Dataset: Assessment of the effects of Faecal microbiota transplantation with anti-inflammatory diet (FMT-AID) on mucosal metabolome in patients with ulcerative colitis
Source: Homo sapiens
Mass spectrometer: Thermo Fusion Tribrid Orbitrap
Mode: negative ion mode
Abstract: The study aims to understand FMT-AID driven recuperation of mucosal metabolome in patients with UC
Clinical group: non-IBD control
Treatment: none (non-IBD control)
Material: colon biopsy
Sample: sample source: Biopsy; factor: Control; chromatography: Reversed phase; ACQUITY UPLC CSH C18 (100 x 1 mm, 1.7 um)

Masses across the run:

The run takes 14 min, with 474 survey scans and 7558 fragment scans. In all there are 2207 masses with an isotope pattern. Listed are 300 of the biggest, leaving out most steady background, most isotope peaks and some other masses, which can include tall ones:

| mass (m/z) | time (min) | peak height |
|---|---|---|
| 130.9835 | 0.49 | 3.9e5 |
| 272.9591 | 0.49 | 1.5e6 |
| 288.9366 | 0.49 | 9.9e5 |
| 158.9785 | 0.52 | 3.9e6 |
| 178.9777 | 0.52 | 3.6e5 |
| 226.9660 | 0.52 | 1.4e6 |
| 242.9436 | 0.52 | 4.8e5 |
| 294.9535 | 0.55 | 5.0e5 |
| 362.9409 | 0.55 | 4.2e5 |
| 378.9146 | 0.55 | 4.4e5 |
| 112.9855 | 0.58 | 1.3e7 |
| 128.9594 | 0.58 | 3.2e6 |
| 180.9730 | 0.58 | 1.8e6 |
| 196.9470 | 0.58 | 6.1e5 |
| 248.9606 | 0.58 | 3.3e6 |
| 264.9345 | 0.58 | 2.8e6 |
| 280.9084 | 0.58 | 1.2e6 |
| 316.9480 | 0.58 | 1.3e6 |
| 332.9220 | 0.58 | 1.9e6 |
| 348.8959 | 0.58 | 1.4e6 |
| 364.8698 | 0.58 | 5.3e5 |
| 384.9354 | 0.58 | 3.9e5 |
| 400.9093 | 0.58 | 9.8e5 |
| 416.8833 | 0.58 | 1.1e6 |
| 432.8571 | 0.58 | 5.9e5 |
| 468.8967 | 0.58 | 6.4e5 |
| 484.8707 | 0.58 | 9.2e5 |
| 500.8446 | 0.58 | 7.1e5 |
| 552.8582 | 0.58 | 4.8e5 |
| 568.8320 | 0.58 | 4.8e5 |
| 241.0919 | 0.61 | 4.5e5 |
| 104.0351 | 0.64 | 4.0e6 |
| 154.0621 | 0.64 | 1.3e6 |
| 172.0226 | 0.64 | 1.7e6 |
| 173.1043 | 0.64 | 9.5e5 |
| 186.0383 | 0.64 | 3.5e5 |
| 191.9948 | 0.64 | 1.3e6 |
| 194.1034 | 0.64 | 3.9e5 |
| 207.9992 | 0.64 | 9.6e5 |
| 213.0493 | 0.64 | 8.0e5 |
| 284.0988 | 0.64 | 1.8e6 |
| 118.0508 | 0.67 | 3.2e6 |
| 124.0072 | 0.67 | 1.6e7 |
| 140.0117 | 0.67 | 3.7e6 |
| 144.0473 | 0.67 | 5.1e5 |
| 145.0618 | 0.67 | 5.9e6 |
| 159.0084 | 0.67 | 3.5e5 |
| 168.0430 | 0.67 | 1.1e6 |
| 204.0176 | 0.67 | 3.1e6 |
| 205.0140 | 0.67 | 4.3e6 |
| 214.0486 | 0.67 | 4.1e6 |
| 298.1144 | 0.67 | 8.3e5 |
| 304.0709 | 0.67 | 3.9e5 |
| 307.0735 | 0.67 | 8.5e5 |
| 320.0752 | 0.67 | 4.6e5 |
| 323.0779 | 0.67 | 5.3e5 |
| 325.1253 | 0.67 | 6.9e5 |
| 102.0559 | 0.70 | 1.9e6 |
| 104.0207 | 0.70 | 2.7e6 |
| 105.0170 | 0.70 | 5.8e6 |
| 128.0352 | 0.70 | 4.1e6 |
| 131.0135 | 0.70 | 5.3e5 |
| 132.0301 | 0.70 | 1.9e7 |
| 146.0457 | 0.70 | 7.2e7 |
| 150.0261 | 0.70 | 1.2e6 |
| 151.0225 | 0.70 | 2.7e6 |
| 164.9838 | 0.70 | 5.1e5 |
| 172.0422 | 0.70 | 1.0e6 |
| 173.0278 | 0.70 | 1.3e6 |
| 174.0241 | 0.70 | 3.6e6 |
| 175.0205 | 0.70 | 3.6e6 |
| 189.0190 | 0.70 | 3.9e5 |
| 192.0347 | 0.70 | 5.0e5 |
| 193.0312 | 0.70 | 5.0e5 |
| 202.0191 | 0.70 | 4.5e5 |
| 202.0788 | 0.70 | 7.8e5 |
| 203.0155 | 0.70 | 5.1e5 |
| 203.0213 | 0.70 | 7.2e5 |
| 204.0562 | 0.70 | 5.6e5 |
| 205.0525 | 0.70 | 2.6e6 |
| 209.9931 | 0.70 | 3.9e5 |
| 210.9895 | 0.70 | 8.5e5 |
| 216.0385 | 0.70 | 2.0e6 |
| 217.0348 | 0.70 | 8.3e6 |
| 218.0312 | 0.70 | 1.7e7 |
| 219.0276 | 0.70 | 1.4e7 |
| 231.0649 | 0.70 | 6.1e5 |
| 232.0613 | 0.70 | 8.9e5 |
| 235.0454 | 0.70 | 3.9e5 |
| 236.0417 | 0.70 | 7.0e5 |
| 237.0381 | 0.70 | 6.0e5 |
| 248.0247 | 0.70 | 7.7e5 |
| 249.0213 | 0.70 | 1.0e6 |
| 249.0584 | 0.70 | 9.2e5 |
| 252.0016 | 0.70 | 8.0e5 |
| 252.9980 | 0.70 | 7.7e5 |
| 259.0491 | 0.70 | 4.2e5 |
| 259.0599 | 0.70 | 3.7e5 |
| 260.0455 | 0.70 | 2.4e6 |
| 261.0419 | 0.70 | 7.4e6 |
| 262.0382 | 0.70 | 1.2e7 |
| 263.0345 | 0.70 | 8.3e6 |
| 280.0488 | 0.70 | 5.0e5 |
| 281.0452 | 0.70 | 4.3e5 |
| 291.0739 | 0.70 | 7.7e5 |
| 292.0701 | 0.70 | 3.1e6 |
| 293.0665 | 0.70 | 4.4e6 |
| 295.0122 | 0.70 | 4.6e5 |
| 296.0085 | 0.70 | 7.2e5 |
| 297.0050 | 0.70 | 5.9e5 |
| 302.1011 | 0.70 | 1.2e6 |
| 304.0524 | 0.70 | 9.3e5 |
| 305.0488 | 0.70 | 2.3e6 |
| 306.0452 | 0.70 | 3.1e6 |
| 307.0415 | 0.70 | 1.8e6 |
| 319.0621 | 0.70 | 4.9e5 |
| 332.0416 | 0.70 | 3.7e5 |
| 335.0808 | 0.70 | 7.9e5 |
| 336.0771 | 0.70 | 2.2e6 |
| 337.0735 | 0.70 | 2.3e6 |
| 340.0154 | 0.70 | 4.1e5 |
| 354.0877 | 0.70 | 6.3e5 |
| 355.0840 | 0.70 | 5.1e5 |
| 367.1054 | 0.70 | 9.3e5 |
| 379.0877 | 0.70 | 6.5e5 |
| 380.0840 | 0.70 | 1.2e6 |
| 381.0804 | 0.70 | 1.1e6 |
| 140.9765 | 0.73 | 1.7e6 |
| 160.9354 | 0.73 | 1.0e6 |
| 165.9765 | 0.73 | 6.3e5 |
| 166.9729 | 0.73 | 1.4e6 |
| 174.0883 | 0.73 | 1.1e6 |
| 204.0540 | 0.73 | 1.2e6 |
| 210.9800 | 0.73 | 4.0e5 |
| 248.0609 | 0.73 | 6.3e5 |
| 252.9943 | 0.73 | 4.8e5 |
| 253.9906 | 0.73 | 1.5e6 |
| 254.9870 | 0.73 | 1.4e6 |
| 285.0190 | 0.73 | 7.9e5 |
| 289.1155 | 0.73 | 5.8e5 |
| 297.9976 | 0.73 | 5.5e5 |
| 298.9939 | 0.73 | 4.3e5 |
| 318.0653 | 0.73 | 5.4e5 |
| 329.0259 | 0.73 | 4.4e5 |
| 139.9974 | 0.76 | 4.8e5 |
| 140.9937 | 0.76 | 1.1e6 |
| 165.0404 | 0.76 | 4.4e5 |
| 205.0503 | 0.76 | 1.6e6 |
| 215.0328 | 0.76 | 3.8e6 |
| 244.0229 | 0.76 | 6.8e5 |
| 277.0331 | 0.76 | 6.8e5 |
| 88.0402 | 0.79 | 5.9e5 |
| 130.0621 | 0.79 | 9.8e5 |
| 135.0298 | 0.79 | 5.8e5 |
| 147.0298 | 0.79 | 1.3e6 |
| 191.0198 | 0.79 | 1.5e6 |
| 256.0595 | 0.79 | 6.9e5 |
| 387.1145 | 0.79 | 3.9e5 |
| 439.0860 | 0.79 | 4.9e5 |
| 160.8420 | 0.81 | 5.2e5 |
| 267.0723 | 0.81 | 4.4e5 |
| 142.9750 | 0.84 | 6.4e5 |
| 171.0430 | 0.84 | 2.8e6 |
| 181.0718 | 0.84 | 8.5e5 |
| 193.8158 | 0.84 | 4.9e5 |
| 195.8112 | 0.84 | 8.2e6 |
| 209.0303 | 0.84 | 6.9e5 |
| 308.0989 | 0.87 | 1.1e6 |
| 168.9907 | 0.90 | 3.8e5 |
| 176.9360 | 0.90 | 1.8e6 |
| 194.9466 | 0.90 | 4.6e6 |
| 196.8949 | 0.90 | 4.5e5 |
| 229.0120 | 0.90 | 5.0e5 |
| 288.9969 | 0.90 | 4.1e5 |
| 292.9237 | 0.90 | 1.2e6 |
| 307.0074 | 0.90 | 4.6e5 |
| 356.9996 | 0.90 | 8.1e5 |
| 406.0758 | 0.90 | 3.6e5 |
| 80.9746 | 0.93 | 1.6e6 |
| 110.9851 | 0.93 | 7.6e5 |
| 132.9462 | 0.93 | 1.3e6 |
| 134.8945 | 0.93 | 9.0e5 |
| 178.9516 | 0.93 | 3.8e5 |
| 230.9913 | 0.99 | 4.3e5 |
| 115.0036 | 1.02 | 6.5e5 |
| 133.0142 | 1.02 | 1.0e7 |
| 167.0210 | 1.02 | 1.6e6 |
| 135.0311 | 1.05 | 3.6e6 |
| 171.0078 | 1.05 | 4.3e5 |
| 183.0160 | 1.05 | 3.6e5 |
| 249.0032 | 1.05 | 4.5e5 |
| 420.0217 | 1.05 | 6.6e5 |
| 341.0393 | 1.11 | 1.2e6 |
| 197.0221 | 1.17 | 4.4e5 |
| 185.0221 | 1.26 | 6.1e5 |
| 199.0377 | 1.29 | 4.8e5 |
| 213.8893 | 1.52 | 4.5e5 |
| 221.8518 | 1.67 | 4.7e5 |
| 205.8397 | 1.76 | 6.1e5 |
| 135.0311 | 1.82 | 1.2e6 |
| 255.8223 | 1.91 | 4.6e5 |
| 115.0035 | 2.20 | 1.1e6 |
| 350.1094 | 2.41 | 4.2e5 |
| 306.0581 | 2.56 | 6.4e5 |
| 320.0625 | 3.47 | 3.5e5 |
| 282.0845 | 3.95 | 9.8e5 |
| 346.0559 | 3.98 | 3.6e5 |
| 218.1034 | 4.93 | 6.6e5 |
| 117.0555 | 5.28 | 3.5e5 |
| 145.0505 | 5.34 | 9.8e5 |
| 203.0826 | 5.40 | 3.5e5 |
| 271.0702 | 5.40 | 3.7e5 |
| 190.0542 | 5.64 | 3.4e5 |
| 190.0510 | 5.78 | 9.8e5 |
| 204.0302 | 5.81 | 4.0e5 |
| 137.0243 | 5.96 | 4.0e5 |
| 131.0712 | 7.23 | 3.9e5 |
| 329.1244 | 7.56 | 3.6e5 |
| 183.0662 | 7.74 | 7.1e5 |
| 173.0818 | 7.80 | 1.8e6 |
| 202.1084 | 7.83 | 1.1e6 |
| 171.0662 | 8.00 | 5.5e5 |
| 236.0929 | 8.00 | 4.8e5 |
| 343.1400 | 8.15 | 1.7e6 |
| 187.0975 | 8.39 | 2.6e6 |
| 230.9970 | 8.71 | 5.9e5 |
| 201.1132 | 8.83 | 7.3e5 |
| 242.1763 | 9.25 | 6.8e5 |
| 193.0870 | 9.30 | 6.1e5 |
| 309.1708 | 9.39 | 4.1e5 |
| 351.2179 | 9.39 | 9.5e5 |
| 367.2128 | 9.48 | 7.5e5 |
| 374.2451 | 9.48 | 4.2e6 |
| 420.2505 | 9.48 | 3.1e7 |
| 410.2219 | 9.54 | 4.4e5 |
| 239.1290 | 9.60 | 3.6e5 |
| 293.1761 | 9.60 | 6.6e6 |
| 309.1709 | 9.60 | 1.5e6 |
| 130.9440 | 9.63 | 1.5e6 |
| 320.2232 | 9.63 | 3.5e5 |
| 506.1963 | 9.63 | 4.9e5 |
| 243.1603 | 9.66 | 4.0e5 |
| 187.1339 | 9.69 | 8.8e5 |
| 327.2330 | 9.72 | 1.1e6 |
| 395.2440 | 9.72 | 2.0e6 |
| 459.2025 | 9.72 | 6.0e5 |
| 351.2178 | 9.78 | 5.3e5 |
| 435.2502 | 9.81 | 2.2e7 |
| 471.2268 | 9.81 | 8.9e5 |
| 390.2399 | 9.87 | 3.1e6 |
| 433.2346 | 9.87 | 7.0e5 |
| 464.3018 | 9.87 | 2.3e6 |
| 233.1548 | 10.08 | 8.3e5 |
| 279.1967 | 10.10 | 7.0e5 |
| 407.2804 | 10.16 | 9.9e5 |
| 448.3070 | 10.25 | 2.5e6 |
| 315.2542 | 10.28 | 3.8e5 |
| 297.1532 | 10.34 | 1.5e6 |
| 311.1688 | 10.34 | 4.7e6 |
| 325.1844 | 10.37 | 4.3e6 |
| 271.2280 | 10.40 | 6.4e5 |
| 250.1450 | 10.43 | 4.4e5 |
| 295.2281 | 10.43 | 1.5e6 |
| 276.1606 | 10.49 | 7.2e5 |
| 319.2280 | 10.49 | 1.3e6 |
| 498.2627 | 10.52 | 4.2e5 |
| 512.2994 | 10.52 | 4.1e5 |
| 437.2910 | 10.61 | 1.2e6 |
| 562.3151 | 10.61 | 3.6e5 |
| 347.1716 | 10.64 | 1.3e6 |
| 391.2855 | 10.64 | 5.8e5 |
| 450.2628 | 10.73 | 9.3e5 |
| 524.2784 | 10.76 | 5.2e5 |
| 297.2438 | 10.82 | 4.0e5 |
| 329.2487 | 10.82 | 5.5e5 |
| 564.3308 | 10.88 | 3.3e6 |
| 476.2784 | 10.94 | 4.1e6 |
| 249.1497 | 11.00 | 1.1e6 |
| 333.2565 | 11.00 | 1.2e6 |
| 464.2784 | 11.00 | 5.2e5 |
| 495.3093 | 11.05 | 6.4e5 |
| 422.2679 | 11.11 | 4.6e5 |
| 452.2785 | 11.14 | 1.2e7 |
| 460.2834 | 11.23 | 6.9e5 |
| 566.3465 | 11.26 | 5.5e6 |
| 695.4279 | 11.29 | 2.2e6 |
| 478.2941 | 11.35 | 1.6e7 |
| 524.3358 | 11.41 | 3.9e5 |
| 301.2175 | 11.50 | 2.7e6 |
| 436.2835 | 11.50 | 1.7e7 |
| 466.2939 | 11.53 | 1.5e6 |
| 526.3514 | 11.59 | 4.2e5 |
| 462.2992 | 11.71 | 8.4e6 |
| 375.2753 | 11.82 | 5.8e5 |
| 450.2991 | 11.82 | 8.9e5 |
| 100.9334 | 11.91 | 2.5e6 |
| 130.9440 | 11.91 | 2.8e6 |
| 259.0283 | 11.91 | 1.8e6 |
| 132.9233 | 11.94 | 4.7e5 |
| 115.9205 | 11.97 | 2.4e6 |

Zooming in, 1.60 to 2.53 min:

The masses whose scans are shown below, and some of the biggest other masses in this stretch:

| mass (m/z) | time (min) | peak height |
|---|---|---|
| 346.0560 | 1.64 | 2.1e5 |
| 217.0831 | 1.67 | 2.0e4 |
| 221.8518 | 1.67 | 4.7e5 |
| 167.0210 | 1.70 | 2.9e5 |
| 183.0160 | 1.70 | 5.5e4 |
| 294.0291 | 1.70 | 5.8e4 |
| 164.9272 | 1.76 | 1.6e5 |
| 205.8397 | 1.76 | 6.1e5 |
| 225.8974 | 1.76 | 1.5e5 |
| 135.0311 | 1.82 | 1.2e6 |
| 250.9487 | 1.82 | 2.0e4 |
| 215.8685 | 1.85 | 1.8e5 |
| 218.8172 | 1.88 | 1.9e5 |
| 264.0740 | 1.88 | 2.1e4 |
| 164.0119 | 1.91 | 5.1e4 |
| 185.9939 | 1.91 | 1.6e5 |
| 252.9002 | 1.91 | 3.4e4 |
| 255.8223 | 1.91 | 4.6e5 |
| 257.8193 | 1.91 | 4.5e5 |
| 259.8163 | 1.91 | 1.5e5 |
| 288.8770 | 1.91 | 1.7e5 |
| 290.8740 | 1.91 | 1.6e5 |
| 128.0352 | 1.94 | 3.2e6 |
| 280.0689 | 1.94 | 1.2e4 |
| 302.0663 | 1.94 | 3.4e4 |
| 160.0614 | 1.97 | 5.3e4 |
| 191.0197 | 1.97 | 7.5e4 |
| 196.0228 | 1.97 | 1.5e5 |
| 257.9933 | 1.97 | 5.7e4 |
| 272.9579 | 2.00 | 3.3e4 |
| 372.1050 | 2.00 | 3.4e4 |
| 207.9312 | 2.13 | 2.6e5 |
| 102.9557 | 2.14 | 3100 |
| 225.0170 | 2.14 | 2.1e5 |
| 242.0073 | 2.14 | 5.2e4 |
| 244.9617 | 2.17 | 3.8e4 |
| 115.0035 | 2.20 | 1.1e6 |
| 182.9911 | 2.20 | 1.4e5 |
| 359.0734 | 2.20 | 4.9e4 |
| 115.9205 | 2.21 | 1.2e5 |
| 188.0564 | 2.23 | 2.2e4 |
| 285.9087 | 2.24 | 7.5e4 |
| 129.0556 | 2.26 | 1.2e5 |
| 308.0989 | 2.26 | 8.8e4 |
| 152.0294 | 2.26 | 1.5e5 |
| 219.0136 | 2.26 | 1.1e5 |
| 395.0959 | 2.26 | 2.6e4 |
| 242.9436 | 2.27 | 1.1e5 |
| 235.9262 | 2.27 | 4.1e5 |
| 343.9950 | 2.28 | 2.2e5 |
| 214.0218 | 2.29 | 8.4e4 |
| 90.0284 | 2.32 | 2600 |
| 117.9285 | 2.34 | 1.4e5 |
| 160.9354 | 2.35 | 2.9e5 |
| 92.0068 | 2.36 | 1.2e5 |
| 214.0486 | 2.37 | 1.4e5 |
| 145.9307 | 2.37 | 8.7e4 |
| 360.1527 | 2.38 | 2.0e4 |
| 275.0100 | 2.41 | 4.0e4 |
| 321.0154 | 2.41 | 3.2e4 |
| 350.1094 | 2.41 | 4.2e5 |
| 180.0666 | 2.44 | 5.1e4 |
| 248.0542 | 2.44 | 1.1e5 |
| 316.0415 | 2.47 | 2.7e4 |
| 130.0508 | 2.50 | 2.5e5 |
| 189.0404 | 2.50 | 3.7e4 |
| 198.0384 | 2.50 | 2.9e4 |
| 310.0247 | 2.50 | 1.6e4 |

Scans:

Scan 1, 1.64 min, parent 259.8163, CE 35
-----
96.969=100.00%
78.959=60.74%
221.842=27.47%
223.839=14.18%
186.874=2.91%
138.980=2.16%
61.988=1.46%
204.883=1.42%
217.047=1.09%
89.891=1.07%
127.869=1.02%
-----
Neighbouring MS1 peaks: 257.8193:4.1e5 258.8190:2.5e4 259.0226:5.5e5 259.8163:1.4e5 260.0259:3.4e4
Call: Reads as inorganic or metal-containing ion.

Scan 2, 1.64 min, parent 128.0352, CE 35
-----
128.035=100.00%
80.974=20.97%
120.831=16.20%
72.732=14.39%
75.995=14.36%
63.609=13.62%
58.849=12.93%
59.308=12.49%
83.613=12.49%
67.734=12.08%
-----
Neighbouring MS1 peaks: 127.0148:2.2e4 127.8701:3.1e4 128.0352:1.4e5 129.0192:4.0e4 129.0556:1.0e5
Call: Ion formula C5H6NO3-; adduct and structure open. A better scan would help confirm this. Much of the strong signal is not assigned to this ion.

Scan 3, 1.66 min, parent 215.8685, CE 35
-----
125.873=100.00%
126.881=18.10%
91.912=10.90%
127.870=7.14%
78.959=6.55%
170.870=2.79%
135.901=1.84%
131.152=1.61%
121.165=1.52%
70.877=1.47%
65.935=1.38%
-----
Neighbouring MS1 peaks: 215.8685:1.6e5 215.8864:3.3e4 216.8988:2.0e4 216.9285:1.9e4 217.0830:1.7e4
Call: Reads as inorganic or metal-containing ion.

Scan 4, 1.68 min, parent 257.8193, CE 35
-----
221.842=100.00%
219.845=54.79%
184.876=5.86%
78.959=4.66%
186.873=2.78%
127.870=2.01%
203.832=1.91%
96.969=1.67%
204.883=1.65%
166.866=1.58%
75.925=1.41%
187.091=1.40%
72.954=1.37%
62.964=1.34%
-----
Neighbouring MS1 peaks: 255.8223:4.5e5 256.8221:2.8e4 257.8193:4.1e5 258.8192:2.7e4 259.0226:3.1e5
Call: Reads as inorganic or metal-containing ion.

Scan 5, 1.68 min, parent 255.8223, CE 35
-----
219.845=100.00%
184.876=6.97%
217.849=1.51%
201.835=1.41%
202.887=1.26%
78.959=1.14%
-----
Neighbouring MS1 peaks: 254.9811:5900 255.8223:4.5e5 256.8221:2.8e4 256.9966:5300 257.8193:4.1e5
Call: Reads as inorganic or metal-containing ion.

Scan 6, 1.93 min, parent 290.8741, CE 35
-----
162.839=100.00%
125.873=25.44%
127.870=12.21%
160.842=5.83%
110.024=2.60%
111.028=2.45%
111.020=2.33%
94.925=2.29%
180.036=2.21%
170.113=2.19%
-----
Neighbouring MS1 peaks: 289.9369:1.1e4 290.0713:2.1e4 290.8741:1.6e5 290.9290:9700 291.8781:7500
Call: Reads as inorganic or metal-containing ion.

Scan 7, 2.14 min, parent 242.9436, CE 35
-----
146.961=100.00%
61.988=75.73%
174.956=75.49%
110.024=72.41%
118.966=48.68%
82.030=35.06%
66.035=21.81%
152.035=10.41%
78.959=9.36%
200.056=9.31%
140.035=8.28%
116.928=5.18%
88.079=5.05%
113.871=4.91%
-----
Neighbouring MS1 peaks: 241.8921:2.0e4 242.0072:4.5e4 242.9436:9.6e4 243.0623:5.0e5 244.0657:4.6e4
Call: No formula scored well. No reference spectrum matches. The spectrum may be mixed.

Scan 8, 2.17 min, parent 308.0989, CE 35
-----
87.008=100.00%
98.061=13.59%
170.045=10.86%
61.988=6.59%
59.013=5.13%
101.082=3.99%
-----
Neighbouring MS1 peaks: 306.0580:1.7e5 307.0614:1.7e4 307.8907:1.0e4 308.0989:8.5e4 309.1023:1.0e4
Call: Ion formula C11H18NO9-; adduct and structure open.
Fragment ions:
59.013 = C2H3O2-
87.008 = C3H3O3-
98.061 = C5H8NO-
170.045 = C7H8NO4-

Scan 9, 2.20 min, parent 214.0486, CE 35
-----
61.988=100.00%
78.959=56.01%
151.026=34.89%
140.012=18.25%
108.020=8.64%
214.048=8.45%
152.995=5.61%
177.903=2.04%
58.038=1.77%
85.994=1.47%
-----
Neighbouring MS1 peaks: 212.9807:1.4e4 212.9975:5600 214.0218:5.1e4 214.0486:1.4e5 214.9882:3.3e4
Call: Ion formula C5H13NO6P-; adduct and structure open.
Fragment ions:
78.959 = O3P-
140.012 = C2H7NO4P-
152.995 = C3H6O5P-
214.048 = C5H13NO6P- (precursor)

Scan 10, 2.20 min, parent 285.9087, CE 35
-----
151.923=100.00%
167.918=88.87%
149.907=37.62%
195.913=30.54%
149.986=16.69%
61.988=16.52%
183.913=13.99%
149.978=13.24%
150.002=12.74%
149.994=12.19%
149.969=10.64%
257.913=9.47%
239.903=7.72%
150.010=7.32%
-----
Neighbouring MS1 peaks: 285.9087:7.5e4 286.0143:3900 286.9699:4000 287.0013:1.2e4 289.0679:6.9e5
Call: Reads as inorganic or metal-containing ion.

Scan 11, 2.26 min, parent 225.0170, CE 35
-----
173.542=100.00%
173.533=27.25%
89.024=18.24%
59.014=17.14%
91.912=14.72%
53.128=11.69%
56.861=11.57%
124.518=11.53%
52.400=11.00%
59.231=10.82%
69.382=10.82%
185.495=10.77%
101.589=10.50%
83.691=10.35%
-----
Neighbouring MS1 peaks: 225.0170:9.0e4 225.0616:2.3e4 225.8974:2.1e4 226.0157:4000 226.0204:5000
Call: Best ion formula, uncertain: C6H10O7P-. A better scan would help confirm this. Much of the strong signal is not assigned to this ion.

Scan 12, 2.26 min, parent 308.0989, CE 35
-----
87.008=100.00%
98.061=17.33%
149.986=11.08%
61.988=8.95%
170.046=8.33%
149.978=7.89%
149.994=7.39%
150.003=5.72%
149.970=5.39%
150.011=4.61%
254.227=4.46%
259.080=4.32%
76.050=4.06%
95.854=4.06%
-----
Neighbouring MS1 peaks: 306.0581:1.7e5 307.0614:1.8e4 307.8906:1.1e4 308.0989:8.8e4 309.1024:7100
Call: [M-H]- of C11H19NO9; best candidate, uncertain: N-acetylneuraminate, CC(=O)NC1C(O)CC(O)(C(=O)O)OC1C(O)C(O)CO.
Fragment ions:
87.008 = C3H3O3-
98.061 = C5H8NO-
170.046 = C7H8NO4-
Possible structures for C11H19NO9 [M-H]- (probability):
66% N-acetylneuraminate, CC(=O)NC1C(O)CC(O)(C(=O)O)OC1C(O)C(O)CO
6% Aceneuramic acid, CC(=O)NC(C(O)CC(=O)C(=O)O)C(O)C(O)C(O)CO
28% none of these

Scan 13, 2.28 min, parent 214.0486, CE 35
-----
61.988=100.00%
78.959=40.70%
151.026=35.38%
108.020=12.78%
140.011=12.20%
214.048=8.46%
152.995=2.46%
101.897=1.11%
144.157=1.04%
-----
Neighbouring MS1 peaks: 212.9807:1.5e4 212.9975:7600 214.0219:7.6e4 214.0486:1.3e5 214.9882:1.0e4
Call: Ion formula C5H13NO6P-; adduct and structure open.
Fragment ions:
78.959 = O3P-
140.011 = C2H7NO4P-
214.048 = C5H13NO6P- (precursor)

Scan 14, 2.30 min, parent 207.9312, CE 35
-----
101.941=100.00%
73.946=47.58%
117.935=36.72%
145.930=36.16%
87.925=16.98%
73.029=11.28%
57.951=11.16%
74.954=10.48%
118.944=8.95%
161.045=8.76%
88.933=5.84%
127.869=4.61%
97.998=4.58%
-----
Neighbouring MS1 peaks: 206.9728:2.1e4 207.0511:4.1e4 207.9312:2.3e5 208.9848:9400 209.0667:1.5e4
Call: Reads as inorganic or metal-containing ion.

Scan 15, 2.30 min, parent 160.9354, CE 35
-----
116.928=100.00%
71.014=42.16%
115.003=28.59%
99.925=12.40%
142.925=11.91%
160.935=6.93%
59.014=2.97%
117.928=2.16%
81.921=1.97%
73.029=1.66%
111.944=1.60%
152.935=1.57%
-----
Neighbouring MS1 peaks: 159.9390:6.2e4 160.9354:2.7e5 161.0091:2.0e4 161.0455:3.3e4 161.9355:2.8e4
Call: Probably not a sample metabolite as such: iron adduct ion, FeCH3N3OS-.

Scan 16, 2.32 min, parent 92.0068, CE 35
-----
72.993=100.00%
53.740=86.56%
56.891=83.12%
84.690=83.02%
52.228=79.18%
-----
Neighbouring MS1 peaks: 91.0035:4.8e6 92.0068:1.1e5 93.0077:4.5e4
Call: Best ion formula, uncertain: C2H3O4-. What was isolated is the M+1 isotope of that ion.

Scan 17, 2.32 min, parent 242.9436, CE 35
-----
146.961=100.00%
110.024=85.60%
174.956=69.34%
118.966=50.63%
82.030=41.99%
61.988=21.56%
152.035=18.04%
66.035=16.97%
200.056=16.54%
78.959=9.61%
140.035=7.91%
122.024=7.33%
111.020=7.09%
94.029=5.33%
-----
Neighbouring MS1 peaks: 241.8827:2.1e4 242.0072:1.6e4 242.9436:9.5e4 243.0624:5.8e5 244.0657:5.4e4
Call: No formula scored well. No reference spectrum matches. The spectrum may be mixed.

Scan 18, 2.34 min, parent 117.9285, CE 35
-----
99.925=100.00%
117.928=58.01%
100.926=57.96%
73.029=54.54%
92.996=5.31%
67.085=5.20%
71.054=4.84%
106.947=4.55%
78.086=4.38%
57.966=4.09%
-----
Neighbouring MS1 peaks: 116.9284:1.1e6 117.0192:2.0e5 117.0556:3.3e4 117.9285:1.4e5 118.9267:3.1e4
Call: Reads as inorganic or metal-containing ion.

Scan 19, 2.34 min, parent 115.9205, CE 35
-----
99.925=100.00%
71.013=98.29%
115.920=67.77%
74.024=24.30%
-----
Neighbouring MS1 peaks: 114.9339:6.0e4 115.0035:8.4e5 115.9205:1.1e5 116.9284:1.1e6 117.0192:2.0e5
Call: Reads as inorganic or metal-containing ion.

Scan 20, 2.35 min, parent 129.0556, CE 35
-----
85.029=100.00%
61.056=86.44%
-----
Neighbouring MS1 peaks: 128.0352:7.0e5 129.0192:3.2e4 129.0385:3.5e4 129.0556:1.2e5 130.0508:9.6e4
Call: Ion formula C6H9O3-; adduct and structure open. A better scan would help confirm this.
Fragment ions:
85.029 = C4H5O2-
Possible structures for C6H10O3 [M-H]- (probability):
23% 2-Oxohexanoic acid, CCCCC(=O)C(=O)O
77% none of these

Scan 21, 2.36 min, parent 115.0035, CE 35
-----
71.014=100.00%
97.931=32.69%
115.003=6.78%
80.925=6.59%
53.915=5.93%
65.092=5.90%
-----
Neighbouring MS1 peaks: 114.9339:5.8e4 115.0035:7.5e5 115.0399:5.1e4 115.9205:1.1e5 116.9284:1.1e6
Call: Ion C4H3O4-, likely [M-H]- of C4H4O4; structure open.
Fragment ions:
71.014 = C3H3O2-
115.003 = C4H3O4- (precursor)
Possible structures for C4H4O4 [M-H]- (probability):
33% Fumaric acid, O=C(O)C=CC(=O)O
7% 3-hydroxy-4-oxobut-2-enoic acid, O=CC(O)=CC(=O)O
60% none of these

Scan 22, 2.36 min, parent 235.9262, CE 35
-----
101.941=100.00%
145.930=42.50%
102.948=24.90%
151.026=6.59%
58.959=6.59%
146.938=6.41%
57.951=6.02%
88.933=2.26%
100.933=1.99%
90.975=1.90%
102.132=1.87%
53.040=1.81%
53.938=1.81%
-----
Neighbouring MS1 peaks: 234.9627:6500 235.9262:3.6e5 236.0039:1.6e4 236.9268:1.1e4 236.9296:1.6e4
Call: Reads as inorganic or metal-containing ion.

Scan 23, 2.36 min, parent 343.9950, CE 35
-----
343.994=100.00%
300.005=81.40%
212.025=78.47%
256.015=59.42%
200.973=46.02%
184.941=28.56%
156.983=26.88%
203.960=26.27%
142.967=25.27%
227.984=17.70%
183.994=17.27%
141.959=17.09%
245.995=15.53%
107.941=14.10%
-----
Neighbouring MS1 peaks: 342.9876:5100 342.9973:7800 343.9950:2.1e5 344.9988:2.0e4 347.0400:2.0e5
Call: Reads as inorganic or metal-containing ion.

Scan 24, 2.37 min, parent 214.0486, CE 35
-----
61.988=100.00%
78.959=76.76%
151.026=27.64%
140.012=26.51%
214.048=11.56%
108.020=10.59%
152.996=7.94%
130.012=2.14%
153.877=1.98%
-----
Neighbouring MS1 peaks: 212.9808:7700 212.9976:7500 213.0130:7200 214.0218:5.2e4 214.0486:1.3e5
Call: Ion formula C5H13NO6P-; adduct and structure open.
Fragment ions:
78.959 = O3P-
140.012 = C2H7NO4P-
152.996 = C3H6O5P-
214.048 = C5H13NO6P- (precursor)

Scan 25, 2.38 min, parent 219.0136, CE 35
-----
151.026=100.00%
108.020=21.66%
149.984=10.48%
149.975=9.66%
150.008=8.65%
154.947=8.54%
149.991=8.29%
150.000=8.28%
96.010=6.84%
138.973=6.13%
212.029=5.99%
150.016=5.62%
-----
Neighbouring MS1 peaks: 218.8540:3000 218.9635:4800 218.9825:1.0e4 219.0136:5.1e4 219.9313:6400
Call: Ion formula C6H4N4NaO4-; adduct and structure open. This ion alone may not settle the call.
Fragment ions:
108.020 = C4H2N3O-
149.991 = C3HN3NaO3-
151.026 = C5H3N4O2-

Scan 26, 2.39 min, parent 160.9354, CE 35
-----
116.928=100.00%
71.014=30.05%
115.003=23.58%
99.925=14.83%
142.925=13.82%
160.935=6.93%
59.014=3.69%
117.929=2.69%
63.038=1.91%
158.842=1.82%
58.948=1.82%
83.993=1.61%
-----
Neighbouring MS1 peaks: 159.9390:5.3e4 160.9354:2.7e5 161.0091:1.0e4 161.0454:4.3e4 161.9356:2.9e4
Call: Probably not a sample metabolite as such: iron adduct ion, FeCH3N3OS-.

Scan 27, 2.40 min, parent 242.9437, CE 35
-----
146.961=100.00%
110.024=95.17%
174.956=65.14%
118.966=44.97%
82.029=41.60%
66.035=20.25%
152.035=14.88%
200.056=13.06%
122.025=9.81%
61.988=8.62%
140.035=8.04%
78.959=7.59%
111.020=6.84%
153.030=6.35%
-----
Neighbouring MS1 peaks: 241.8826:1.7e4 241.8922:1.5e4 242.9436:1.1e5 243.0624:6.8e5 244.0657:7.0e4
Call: No formula scored well. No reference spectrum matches. The spectrum may be mixed.

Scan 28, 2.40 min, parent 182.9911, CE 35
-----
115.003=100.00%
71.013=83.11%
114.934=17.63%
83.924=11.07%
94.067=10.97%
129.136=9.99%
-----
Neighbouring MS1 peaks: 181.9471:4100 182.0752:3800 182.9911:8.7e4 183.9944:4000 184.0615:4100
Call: Comes out with scan 21, and together they fit one molecule, C4H4O4, as [M-H]- there and [M-H+HCOONa]- here. [M-H+HCOONa]- of C4H4O4; best candidate, uncertain: Fumaric acid, O=C(O)C=CC(=O)O. This ion alone may not settle the call.
Fragment ions:
71.013 = C3H3O2-
115.003 = C4H3O4-

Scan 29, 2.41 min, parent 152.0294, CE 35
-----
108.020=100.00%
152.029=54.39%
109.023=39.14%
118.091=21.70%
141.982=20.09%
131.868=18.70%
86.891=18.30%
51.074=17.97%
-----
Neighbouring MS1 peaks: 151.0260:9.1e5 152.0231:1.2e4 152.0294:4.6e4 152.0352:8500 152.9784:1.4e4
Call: Best ion formula, uncertain: C5H3N4O2-. What was isolated is the M+1 isotope of that ion.

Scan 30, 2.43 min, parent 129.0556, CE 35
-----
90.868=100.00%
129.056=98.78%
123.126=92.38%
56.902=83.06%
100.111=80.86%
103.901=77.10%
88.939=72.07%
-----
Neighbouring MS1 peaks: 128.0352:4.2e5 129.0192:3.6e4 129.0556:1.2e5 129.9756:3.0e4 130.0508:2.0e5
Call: Best ion formula, uncertain: C6H9O3-. A better scan would help confirm this. Much of the strong signal is not assigned to this ion.

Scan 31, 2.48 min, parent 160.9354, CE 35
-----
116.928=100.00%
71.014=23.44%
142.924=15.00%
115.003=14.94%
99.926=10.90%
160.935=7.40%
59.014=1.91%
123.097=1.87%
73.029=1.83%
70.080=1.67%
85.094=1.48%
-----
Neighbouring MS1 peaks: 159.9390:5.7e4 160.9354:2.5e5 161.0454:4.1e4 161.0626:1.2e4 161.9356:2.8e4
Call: Probably not a sample metabolite as such: iron adduct ion, FeCH3N3OS-.

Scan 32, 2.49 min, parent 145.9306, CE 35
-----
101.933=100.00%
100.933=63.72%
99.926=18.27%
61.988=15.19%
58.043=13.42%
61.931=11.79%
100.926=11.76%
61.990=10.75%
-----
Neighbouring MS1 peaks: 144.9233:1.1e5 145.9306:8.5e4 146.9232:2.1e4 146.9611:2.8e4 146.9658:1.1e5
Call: Reads as inorganic or metal-containing ion.

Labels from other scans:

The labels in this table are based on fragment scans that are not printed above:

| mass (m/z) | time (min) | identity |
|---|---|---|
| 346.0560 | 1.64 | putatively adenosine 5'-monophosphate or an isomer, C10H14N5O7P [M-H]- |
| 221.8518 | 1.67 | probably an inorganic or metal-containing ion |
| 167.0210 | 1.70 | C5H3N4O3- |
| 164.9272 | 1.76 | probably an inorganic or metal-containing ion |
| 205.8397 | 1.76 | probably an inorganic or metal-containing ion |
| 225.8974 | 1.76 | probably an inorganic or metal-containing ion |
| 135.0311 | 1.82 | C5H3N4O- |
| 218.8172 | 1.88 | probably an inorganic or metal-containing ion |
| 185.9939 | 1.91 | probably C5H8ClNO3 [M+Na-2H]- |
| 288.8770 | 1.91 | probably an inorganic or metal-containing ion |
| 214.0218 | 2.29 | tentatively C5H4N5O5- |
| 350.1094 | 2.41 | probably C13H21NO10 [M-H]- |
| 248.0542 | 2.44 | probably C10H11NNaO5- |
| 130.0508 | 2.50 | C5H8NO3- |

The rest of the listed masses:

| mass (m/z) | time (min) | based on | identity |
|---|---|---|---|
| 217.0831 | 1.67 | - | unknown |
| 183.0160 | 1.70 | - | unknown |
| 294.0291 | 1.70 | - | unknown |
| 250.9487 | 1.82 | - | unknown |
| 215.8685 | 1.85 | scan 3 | probably an inorganic or metal-containing ion |
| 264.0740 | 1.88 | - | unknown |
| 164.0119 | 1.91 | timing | probably [M-H]- of the molecule that gives 185.9939 (C5H8ClNO3) |
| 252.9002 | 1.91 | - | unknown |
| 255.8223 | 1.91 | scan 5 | probably an inorganic or metal-containing ion |
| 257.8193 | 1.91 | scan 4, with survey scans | probably an isotope peak of 255.8223 |
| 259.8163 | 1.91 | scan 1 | probably an inorganic or metal-containing ion |
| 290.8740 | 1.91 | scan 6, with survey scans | probably an isotope peak of 288.8770 |
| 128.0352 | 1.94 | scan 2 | probably C5H6NO3- (the spectrum may be mixed), which with 196.0228 fits [M-H]- of C5H7NO3 |
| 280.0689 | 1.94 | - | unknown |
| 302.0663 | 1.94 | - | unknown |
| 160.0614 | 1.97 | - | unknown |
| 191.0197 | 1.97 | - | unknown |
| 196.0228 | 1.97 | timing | probably [M-H+HCOONa]- of the molecule that gives 128.0352 (C5H7NO3) |
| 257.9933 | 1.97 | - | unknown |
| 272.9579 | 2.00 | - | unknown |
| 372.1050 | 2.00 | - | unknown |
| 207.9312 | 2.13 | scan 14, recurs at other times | probably an inorganic or metal-containing ion (perhaps background, or a peak's tail) |
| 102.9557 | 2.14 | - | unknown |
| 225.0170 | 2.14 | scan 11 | tentatively C6H10O7P- (the spectrum may be mixed) |
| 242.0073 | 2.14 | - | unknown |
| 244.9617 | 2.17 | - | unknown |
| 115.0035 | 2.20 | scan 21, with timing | probably [M-H]- of the molecule that gives 182.9911 (tentatively Fumaric acid) |
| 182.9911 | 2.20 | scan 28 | tentatively Fumaric acid, C4H4O4 [M-H+HCOONa]- |
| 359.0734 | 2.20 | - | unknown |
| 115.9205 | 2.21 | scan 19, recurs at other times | probably an inorganic or metal-containing ion (perhaps background, or a peak's tail) |
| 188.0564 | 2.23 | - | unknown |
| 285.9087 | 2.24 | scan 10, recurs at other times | probably an inorganic or metal-containing ion (perhaps background, or a peak's tail) |
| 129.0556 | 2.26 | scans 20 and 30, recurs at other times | probably C6H9O3- (perhaps background, or a peak's tail) |
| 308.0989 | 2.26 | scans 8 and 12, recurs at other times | tentatively N-acetylneuraminate, C11H19NO9 [M-H]- (perhaps background, or a peak's tail) |
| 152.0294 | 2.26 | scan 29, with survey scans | probably an isotope peak of 151.0260 |
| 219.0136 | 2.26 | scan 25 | probably C6H4N4NaO4- |
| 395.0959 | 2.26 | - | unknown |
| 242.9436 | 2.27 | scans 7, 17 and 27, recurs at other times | unknown (perhaps background, or a peak's tail) |
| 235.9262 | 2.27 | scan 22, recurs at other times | probably an inorganic or metal-containing ion (perhaps background, or a peak's tail) |
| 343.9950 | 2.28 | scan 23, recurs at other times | probably an inorganic or metal-containing ion (perhaps background, or a peak's tail) |
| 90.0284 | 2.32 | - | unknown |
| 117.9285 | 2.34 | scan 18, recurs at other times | probably an inorganic or metal-containing ion (perhaps background, or a peak's tail) |
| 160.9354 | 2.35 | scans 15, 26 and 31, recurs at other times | probably an iron adduct ion (perhaps background, or a peak's tail) |
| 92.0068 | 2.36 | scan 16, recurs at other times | perhaps an isotope peak of C2H3O4- (perhaps background, or a peak's tail) |
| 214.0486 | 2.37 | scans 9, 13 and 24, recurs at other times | C5H13NO6P- (perhaps background, or a peak's tail) |
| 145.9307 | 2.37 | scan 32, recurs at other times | probably an inorganic or metal-containing ion (perhaps background, or a peak's tail) |
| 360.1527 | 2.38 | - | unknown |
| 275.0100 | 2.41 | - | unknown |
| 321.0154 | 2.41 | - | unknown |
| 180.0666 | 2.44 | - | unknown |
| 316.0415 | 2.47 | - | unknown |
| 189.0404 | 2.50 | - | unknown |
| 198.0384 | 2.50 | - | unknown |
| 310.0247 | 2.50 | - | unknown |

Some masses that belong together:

- At 1.91 min, 2 masses probably come from one molecule, C5H8ClNO3: 185.9939 [M+Na-2H]- and 164.0119 [M-H]-.
- At 1.94 min, 2 masses probably come from one molecule, C5H7NO3: 128.0352 [M-H]- and 196.0228 [M-H+HCOONa]-.
- At 2.20 min, 2 masses probably come from one molecule, tentatively Fumaric acid (C4H4O4): 182.9911 [M-H+HCOONa]- and 115.0035 [M-H]-.